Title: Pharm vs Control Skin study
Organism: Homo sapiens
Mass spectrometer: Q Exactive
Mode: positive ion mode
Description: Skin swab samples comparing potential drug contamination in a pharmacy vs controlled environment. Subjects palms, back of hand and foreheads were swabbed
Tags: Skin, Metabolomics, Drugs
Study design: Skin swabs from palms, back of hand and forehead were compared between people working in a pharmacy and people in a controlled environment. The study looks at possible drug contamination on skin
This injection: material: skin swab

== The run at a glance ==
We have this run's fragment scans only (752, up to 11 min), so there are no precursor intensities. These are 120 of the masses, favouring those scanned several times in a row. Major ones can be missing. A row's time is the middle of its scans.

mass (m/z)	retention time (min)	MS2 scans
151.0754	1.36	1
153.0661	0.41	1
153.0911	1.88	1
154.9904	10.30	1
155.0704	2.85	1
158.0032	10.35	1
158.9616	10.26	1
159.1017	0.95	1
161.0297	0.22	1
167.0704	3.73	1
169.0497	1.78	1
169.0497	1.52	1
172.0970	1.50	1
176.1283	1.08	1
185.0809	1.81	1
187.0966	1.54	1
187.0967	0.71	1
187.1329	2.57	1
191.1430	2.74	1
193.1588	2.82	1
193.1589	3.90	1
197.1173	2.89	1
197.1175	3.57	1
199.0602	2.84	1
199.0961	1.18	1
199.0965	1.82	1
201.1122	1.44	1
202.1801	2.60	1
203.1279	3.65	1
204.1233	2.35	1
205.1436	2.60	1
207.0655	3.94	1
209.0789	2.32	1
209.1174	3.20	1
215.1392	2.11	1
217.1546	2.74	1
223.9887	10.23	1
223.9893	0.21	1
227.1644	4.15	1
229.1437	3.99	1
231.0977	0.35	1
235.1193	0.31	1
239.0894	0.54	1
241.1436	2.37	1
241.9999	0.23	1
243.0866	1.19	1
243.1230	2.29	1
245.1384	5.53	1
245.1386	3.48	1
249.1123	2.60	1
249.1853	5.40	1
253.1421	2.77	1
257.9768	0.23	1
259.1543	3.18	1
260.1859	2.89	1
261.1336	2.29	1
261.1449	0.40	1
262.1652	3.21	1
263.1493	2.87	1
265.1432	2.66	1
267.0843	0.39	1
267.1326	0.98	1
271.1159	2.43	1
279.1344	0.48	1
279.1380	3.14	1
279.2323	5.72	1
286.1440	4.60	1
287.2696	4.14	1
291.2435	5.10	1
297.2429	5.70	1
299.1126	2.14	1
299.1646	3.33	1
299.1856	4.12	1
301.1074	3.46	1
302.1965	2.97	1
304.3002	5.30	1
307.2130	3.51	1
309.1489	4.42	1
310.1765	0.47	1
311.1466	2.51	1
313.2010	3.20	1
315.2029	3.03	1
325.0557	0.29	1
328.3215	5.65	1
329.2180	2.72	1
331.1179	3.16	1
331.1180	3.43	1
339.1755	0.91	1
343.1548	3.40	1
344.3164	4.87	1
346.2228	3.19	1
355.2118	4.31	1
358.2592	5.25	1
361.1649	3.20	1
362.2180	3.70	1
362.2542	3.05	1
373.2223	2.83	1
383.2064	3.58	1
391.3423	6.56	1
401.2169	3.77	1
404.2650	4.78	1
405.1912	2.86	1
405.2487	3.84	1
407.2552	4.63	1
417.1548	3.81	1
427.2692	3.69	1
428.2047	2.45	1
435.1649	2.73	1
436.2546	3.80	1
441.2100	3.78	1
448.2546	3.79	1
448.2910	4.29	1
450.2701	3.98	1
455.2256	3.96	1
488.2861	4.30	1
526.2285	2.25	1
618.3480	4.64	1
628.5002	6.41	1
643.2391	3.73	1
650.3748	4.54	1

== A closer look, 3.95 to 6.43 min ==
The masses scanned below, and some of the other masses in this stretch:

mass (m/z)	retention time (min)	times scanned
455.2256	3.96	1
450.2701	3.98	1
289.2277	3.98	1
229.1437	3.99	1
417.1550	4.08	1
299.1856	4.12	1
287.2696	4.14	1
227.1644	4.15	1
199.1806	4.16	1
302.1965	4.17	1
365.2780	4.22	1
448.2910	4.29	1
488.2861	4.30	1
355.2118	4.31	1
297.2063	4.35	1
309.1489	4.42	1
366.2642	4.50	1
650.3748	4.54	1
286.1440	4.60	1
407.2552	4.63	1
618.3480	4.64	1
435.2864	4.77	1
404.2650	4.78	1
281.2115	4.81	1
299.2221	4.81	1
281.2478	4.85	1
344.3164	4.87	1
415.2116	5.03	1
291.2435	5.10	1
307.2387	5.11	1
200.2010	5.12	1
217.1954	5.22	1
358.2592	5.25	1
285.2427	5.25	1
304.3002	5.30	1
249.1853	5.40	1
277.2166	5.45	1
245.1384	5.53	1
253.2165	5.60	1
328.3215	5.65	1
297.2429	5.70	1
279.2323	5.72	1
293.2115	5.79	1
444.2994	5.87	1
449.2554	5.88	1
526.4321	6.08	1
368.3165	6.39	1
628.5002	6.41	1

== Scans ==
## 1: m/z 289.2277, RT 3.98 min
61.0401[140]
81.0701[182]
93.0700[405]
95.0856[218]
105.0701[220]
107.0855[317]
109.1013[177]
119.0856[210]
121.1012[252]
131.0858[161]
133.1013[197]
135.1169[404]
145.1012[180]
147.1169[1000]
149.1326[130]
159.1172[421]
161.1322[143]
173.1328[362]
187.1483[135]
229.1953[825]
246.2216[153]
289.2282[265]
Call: The ion is C18H29N2O+.
Peaks: 81.0701 = C6H9+; 93.0700 = C7H9+; 95.0856 = C7H11+; 105.0701 = C8H9+; 107.0855 = C8H11+; 109.1013 = C8H13+; 119.0856 = C9H11+; 121.1012 = C9H13+; 131.0858 = C10H11+; 133.1013 = C10H13+; 135.1169 = C10H15+; 145.1012 = C11H13+; 147.1169 = C11H15+; 149.1326 = C11H17+; 159.1172 = C12H15+; 161.1322 = C12H17+; 173.1328 = C13H17+; 187.1483 = C14H19+; 229.1953 = C17H25+ (loss of CH4N2O); 246.2216 = C17H28N+ (loss of HNCO); 289.2282 = C18H29N2O+ (precursor)

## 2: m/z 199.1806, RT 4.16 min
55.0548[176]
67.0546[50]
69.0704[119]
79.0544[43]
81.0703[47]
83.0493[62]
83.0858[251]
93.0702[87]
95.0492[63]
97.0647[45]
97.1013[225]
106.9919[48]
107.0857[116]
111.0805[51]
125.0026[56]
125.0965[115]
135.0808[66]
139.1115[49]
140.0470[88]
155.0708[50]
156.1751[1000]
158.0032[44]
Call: Best ion formula, uncertain: C11H23N2O+.
Peaks: 55.0548 = C4H7+; 67.0546 = C5H7+; 69.0704 = C5H9+; 79.0544 = C6H7+; 81.0703 = C6H9+; 83.0493 = C5H7O+; 83.0858 = C6H11+; 93.0702 = C7H9+; 95.0492 = C6H7O+; 97.0647 = C6H9O+; 97.1013 = C7H13+; 107.0857 = C8H11+; 111.0805 = C7H11O+ (loss of C4H12N2); 125.0965 = C8H13O+ (loss of C3H10N2); 139.1115 = C9H15O+ (loss of C2H8N2); 156.1751 = C10H22N+ (loss of HNCO)

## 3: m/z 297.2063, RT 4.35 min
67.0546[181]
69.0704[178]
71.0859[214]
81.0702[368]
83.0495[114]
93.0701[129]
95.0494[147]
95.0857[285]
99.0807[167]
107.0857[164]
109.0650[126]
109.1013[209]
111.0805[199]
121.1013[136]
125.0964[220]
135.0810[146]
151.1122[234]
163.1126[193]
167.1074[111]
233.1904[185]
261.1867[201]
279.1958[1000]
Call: Level 3: related to FA 18:3;O, with +O -CH2 (+1.9793 Da). (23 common, 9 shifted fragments) Formula C17H28O4, [M+H]+. The formula is firmer than the structure.
Peaks: 67.0546 = C5H7+; 69.0704 = C5H9+; 71.0859 = C5H11+; 81.0702 = C6H9+; 83.0495 = C5H7O+; 93.0701 = C7H9+; 95.0494 = C6H7O+; 95.0857 = C7H11+; 99.0807 = C6H11O+; 107.0857 = C8H11+; 109.0650 = C7H9O+; 109.1013 = C8H13+; 111.0805 = C7H11O+; 121.1013 = C9H13+; 125.0964 = C8H13O+; 135.0810 = C9H11O+; 151.1122 = C10H15O+; 163.1126 = C11H15O+; 167.1074 = C10H15O2+; 279.1958 = C17H27O3+ (loss of H2O)

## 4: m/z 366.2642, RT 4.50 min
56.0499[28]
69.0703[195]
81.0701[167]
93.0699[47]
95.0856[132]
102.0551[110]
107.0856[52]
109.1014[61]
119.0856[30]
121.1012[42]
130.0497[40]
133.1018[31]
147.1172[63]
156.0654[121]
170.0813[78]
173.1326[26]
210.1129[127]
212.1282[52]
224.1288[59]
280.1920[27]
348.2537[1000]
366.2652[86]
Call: Likely formula C21H35NO4 ([M+H]+, ion C21H36NO4+).
Peaks: 69.0703 = C5H9+; 81.0701 = C6H9+; 93.0699 = C7H9+; 95.0856 = C7H11+; 102.0551 = C4H8NO2+; 107.0856 = C8H11+; 109.1014 = C8H13+; 121.1012 = C9H13+; 130.0497 = C5H8NO3+; 147.1172 = C11H15+; 156.0654 = C7H10NO3+; 170.0813 = C8H12NO3+; 210.1129 = C11H16NO3+; 212.1282 = C11H18NO3+; 224.1288 = C12H18NO3+; 348.2537 = C21H34NO3+ (loss of H2O); 366.2652 = C21H36NO4+ (precursor)

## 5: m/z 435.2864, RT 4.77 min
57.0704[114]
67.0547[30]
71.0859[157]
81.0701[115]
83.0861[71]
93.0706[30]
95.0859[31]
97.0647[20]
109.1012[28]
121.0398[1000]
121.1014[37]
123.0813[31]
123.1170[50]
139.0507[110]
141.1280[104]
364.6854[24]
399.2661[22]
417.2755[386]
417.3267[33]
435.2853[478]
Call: Formula only (level 4): ion C24H39N2O5+; adduct uncertain.
Peaks: 57.0704 = C4H9+; 71.0859 = C5H11+; 81.0701 = C6H9+; 83.0861 = C6H11+; 121.0398 = C6H5N2O+; 123.1170 = C9H15+; 139.0507 = C6H7N2O2+; 141.1280 = C9H17O+; 417.2755 = C24H37N2O4+ (loss of H2O); 435.2853 = C24H39N2O5+ (precursor)

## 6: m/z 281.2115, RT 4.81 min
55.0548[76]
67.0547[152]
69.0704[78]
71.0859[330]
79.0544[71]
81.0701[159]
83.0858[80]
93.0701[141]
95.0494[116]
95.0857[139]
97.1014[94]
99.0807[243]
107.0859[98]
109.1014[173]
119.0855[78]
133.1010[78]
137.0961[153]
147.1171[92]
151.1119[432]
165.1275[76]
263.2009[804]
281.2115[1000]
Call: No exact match. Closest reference: FA 18:3;O ([M+H]+ 295.2268), shifted by -14.0157 (-CH2). (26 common, 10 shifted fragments) Likely C17H28O3, observed as [M+H]+. Suggests one CH2 fewer (demethylated form or lower homolog). The formula is firmer than the structure.
Peaks: 55.0548 = C4H7+; 67.0547 = C5H7+; 69.0704 = C5H9+; 71.0859 = C5H11+; 79.0544 = C6H7+; 81.0701 = C6H9+; 83.0858 = C6H11+; 93.0701 = C7H9+; 95.0494 = C6H7O+; 95.0857 = C7H11+; 97.1014 = C7H13+; 99.0807 = C6H11O+; 107.0859 = C8H11+; 109.1014 = C8H13+; 119.0855 = C9H11+; 133.1010 = C10H13+; 137.0961 = C9H13O+; 147.1171 = C11H15+; 151.1119 = C10H15O+; 165.1275 = C11H17O+; 263.2009 = C17H27O2+ (loss of H2O); 281.2115 = C17H29O3+ (precursor)

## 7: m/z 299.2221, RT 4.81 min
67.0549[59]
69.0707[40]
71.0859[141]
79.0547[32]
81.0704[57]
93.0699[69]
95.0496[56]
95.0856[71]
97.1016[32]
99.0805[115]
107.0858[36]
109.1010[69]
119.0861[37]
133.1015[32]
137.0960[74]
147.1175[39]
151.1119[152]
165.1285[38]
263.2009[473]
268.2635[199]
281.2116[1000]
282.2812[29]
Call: Likely formula C17H30O4 ([M+H]+, ion C17H31O4+).
Peaks: 67.0549 = C5H7+; 69.0707 = C5H9+; 71.0859 = C5H11+; 81.0704 = C6H9+; 93.0699 = C7H9+; 95.0496 = C6H7O+; 95.0856 = C7H11+; 99.0805 = C6H11O+; 109.1010 = C8H13+; 137.0960 = C9H13O+; 151.1119 = C10H15O+; 263.2009 = C17H27O2+ (loss of 2 H2O); 281.2116 = C17H29O3+ (loss of H2O)

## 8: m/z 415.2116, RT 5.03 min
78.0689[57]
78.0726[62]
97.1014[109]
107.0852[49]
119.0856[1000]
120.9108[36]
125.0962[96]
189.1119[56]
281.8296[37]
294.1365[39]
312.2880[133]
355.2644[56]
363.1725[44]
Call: The ion is C24H31O6+.
Candidates, with the chance of each: 13% Schizandrin, COc1cc2c(c(OC)c1OC)-c1c(cc(OC)c(OC)c1OC)CC(C)(O)C(C)C2 as [M+H-H2O]+; 4% Dimethyldibenzylidene sorbitol, Cc1ccc(C2OC3COC(c4ccc(C)c(C)c4)OC3C(C(O)CO)O2)cc1C as [M+H]+; 83% something else
Peaks: 97.1014 = C7H13+; 107.0852 = C8H11+; 119.0856 = C9H11+; 125.0962 = C8H13O+; 189.1119 = C9H17O4+

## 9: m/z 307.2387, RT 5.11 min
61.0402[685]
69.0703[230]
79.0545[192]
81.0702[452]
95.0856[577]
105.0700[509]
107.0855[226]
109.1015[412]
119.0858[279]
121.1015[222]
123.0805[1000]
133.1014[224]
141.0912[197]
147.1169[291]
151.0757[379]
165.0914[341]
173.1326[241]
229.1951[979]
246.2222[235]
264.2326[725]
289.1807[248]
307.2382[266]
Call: Formula only (level 4): C18H30N2O2, [M+H]+.
Peaks: 69.0703 = C5H9+; 79.0545 = C6H7+; 81.0702 = C6H9+; 95.0856 = C7H11+; 105.0700 = C8H9+; 107.0855 = C8H11+; 109.1015 = C8H13+; 119.0858 = C9H11+; 121.1015 = C9H13+; 123.0805 = C8H11O+; 133.1014 = C10H13+; 141.0912 = C8H13O2+; 147.1169 = C11H15+; 151.0757 = C9H11O2+; 165.0914 = C10H13O2+; 173.1326 = C13H17+; 229.1951 = C17H25+ (loss of CH6N2O2); 246.2222 = C17H28N+ (loss of CH3NO2); 264.2326 = C17H30NO+ (loss of HNCO); 307.2382 = C18H31N2O2+ (precursor)

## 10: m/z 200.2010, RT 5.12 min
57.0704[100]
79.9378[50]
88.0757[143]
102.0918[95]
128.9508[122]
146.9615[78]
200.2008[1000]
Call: Likely formula C12H25NO ([M+H]+, ion C12H26NO+).
Candidates for C12H25NO [M+H]+, with the chance of each: 50% Dodecanamide, CCCCCCCCCCCC(N)=O; 3% N-octylbutanamide, CCCCCCCCNC(=O)CCC; 47% something else
Peaks: 57.0704 = C4H9+; 88.0757 = C4H10NO+; 102.0918 = C5H12NO+ (loss of C7H14); 200.2008 = C12H26NO+ (precursor)

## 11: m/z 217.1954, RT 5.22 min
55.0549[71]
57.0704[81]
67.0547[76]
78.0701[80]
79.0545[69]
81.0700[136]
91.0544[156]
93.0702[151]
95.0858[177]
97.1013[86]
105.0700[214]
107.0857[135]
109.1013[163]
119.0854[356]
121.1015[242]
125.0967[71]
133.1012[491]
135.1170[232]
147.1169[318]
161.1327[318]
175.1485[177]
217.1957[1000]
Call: The ion is C16H25+.
Peaks: 55.0549 = C4H7+; 57.0704 = C4H9+; 67.0547 = C5H7+; 79.0545 = C6H7+; 81.0700 = C6H9+; 91.0544 = C7H7+; 93.0702 = C7H9+; 95.0858 = C7H11+; 97.1013 = C7H13+; 105.0700 = C8H9+; 107.0857 = C8H11+; 109.1013 = C8H13+; 119.0854 = C9H11+ (loss of C7H14); 121.1015 = C9H13+ (loss of C7H12); 133.1012 = C10H13+ (loss of C6H12); 135.1170 = C10H15+ (loss of C6H10); 147.1169 = C11H15+ (loss of C5H10); 161.1327 = C12H17+ (loss of C4H8); 175.1485 = C13H19+ (loss of C3H6); 217.1957 = C16H25+ (precursor)

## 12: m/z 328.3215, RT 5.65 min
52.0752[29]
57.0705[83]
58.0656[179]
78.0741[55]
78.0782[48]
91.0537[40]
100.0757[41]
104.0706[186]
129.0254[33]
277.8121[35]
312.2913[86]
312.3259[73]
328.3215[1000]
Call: The ion is C20H42NO2+.
Peaks: 57.0705 = C4H9+; 58.0656 = C3H8N+; 91.0537 = C7H7+; 100.0757 = C5H10NO+; 104.0706 = C4H10NO2+; 328.3215 = C20H42NO2+ (precursor)

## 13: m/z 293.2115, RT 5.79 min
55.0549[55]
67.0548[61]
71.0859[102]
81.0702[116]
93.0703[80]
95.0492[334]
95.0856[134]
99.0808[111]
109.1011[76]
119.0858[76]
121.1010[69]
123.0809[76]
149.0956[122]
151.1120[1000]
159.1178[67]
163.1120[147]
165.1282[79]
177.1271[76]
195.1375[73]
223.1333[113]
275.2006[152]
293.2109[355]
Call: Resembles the [M+H-H2O]+ spectrum of FA 18:3;O (m/z 277.2162); the precursor differs by +O. (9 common, 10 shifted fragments) That gives C18H29O3+. The formula is firmer than the structure.
Peaks: 81.0702 = C6H9+; 93.0703 = C7H9+; 95.0492 = C6H7O+; 95.0856 = C7H11+; 99.0808 = C6H11O+; 109.1011 = C8H13+; 119.0858 = C9H11+; 121.1010 = C9H13+; 123.0809 = C8H11O+; 149.0956 = C10H13O+; 151.1120 = C10H15O+; 159.1178 = C12H15+; 163.1120 = C11H15O+; 165.1282 = C11H17O+; 177.1271 = C12H17O+; 195.1375 = C12H19O2+ (loss of C6H10O); 223.1333 = C13H19O3+ (loss of C5H10); 275.2006 = C18H27O2+ (loss of H2O); 293.2109 = C18H29O3+ (precursor)

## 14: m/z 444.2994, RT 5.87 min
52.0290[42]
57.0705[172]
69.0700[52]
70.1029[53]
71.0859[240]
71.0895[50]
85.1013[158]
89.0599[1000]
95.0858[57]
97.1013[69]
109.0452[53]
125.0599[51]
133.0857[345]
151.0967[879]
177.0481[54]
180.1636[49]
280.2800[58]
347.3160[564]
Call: Tentatively 2-[2-(2-tetradecoxyethoxy)ethoxy]ethyl hydrogen sulfate, CCCCCCCCCCCCCCOCCOCCOCCOS(=O)(=O)O or a related isomer (C20H42O7S, [M+NH4]+). Class: Organic sulfuric acids and derivatives.
Peaks: 57.0705 = C4H9+; 69.0700 = C5H9+; 71.0859 = C5H11+; 85.1013 = C6H13+; 89.0599 = C4H9O2+; 95.0858 = C7H11+; 97.1013 = C7H13+; 125.0599 = C7H9O2+; 133.0857 = C6H13O3+; 151.0967 = C6H15O4+; 347.3160 = C20H43O4+ (loss of H3NO3S)

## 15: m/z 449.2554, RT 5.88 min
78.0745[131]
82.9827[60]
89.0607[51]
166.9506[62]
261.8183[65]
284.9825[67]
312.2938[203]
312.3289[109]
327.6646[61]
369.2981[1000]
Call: Elutes with scan 14, and together they fit one molecule, C20H42O7S, as [M+NH4]+ there and [M+Na]+ here. Tentatively 2-[2-(2-tetradecoxyethoxy)ethoxy]ethyl hydrogen sulfate, CCCCCCCCCCCCCCOCCOCCOCCOS(=O)(=O)O or a related isomer (C20H42O7S, [M+Na]+). Class: Organic sulfuric acids and derivatives. This ion alone may not settle the call.
Peaks: 89.0607 = C4H9O2+; 369.2981 = C20H42NaO4+ (loss of SO3)

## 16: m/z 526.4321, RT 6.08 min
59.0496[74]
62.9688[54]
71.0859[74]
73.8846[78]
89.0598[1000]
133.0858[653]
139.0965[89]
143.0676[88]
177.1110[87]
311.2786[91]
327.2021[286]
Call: Likely formula C27H56O8 ([M+NH4]+, ion C27H60NO8+). Class: Organooxygen compounds.
Candidates for C27H56O8 [M+NH4]+, with the chance of each: 19% CCCCCCCCCCCCCOCCOCCOCCOCCOCCOCCOCCO; 10% CCCCCCCCCCCC(C)OCCOCCOCCOCCOCCOCCOCCO (in silico); 71% something else
Peaks: 59.0496 = C3H7O+; 71.0859 = C5H11+; 327.2021 = C14H31O8+

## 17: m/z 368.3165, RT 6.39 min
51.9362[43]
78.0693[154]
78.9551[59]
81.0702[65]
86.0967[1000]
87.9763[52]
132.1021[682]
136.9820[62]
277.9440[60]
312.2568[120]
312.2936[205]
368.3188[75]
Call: Ranked ion formulas (unconfirmed): C22H42NO3+, score 0.60. The first would be C22H41NO3 as [M+H]+. Under C22H42NO3+: fragment formulas: 132.1021 C6H14NO2+, 86.0967 C5H12N+, 81.0702 C6H9+. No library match.

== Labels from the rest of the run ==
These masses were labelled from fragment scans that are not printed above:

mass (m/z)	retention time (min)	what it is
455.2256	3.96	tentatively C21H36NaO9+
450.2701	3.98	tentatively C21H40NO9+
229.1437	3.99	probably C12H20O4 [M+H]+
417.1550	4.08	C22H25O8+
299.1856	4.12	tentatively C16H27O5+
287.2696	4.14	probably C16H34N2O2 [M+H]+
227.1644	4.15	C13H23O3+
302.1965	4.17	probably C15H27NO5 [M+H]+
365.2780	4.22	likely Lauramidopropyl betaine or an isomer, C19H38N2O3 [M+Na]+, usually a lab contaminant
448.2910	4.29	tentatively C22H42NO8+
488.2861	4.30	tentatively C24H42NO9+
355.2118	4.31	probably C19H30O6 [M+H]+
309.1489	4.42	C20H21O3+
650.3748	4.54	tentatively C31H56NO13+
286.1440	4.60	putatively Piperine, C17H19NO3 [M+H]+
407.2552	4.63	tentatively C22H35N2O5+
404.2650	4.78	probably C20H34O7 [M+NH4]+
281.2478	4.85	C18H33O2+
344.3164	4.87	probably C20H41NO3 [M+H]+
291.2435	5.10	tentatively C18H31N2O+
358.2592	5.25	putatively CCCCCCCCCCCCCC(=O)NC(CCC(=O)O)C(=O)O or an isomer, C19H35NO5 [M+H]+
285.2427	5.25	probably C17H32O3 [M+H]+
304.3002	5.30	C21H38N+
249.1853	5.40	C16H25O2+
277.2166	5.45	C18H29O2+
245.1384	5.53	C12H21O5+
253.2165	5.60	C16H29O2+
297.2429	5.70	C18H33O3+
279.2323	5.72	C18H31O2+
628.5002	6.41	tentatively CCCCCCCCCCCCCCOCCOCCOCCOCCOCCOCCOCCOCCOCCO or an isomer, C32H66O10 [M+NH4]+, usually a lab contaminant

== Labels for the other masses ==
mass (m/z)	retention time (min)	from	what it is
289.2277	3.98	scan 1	C18H29N2O+
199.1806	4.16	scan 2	tentatively C11H23N2O+
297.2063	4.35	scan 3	probably C17H28O4 [M+H]+
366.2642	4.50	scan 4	probably C21H35NO4 [M+H]+
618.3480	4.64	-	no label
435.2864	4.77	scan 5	C24H39N2O5+
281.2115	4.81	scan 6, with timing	probably [M+H-H2O]+ of the molecule that gives 299.2221 (C17H30O4)
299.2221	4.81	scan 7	probably C17H30O4 [M+H]+
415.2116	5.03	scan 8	C24H31O6+
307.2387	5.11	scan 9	probably C18H30N2O2 [M+H]+
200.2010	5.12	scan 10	probably C12H25NO [M+H]+
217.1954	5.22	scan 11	C16H25+
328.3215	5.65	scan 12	C20H42NO2+
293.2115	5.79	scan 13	C18H29O3+
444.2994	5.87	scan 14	tentatively 2-[2-(2-tetradecoxyethoxy)ethoxy]ethyl hydrogen sulfate or an isomer, C20H42O7S [M+NH4]+, usually a lab contaminant
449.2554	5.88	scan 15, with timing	probably [M+Na]+ of the molecule that gives 444.2994 (C20H42O7S), usually a lab contaminant
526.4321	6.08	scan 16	probably C27H56O8 [M+NH4]+
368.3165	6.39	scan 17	no label

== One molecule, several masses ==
- At 4.81 min, 2 masses probably come from one molecule, C17H30O4: 299.2221 [M+H]+ and 281.2115 [M+H-H2O]+.
- At 5.87 min, 2 masses probably come from one molecule, tentatively 2-[2-(2-tetradecoxyethoxy)ethoxy]ethyl hydrogen sulfate or an isomer (C20H42O7S), usually a lab contaminant: 444.2994 [M+NH4]+ and 449.2554 [M+Na]+.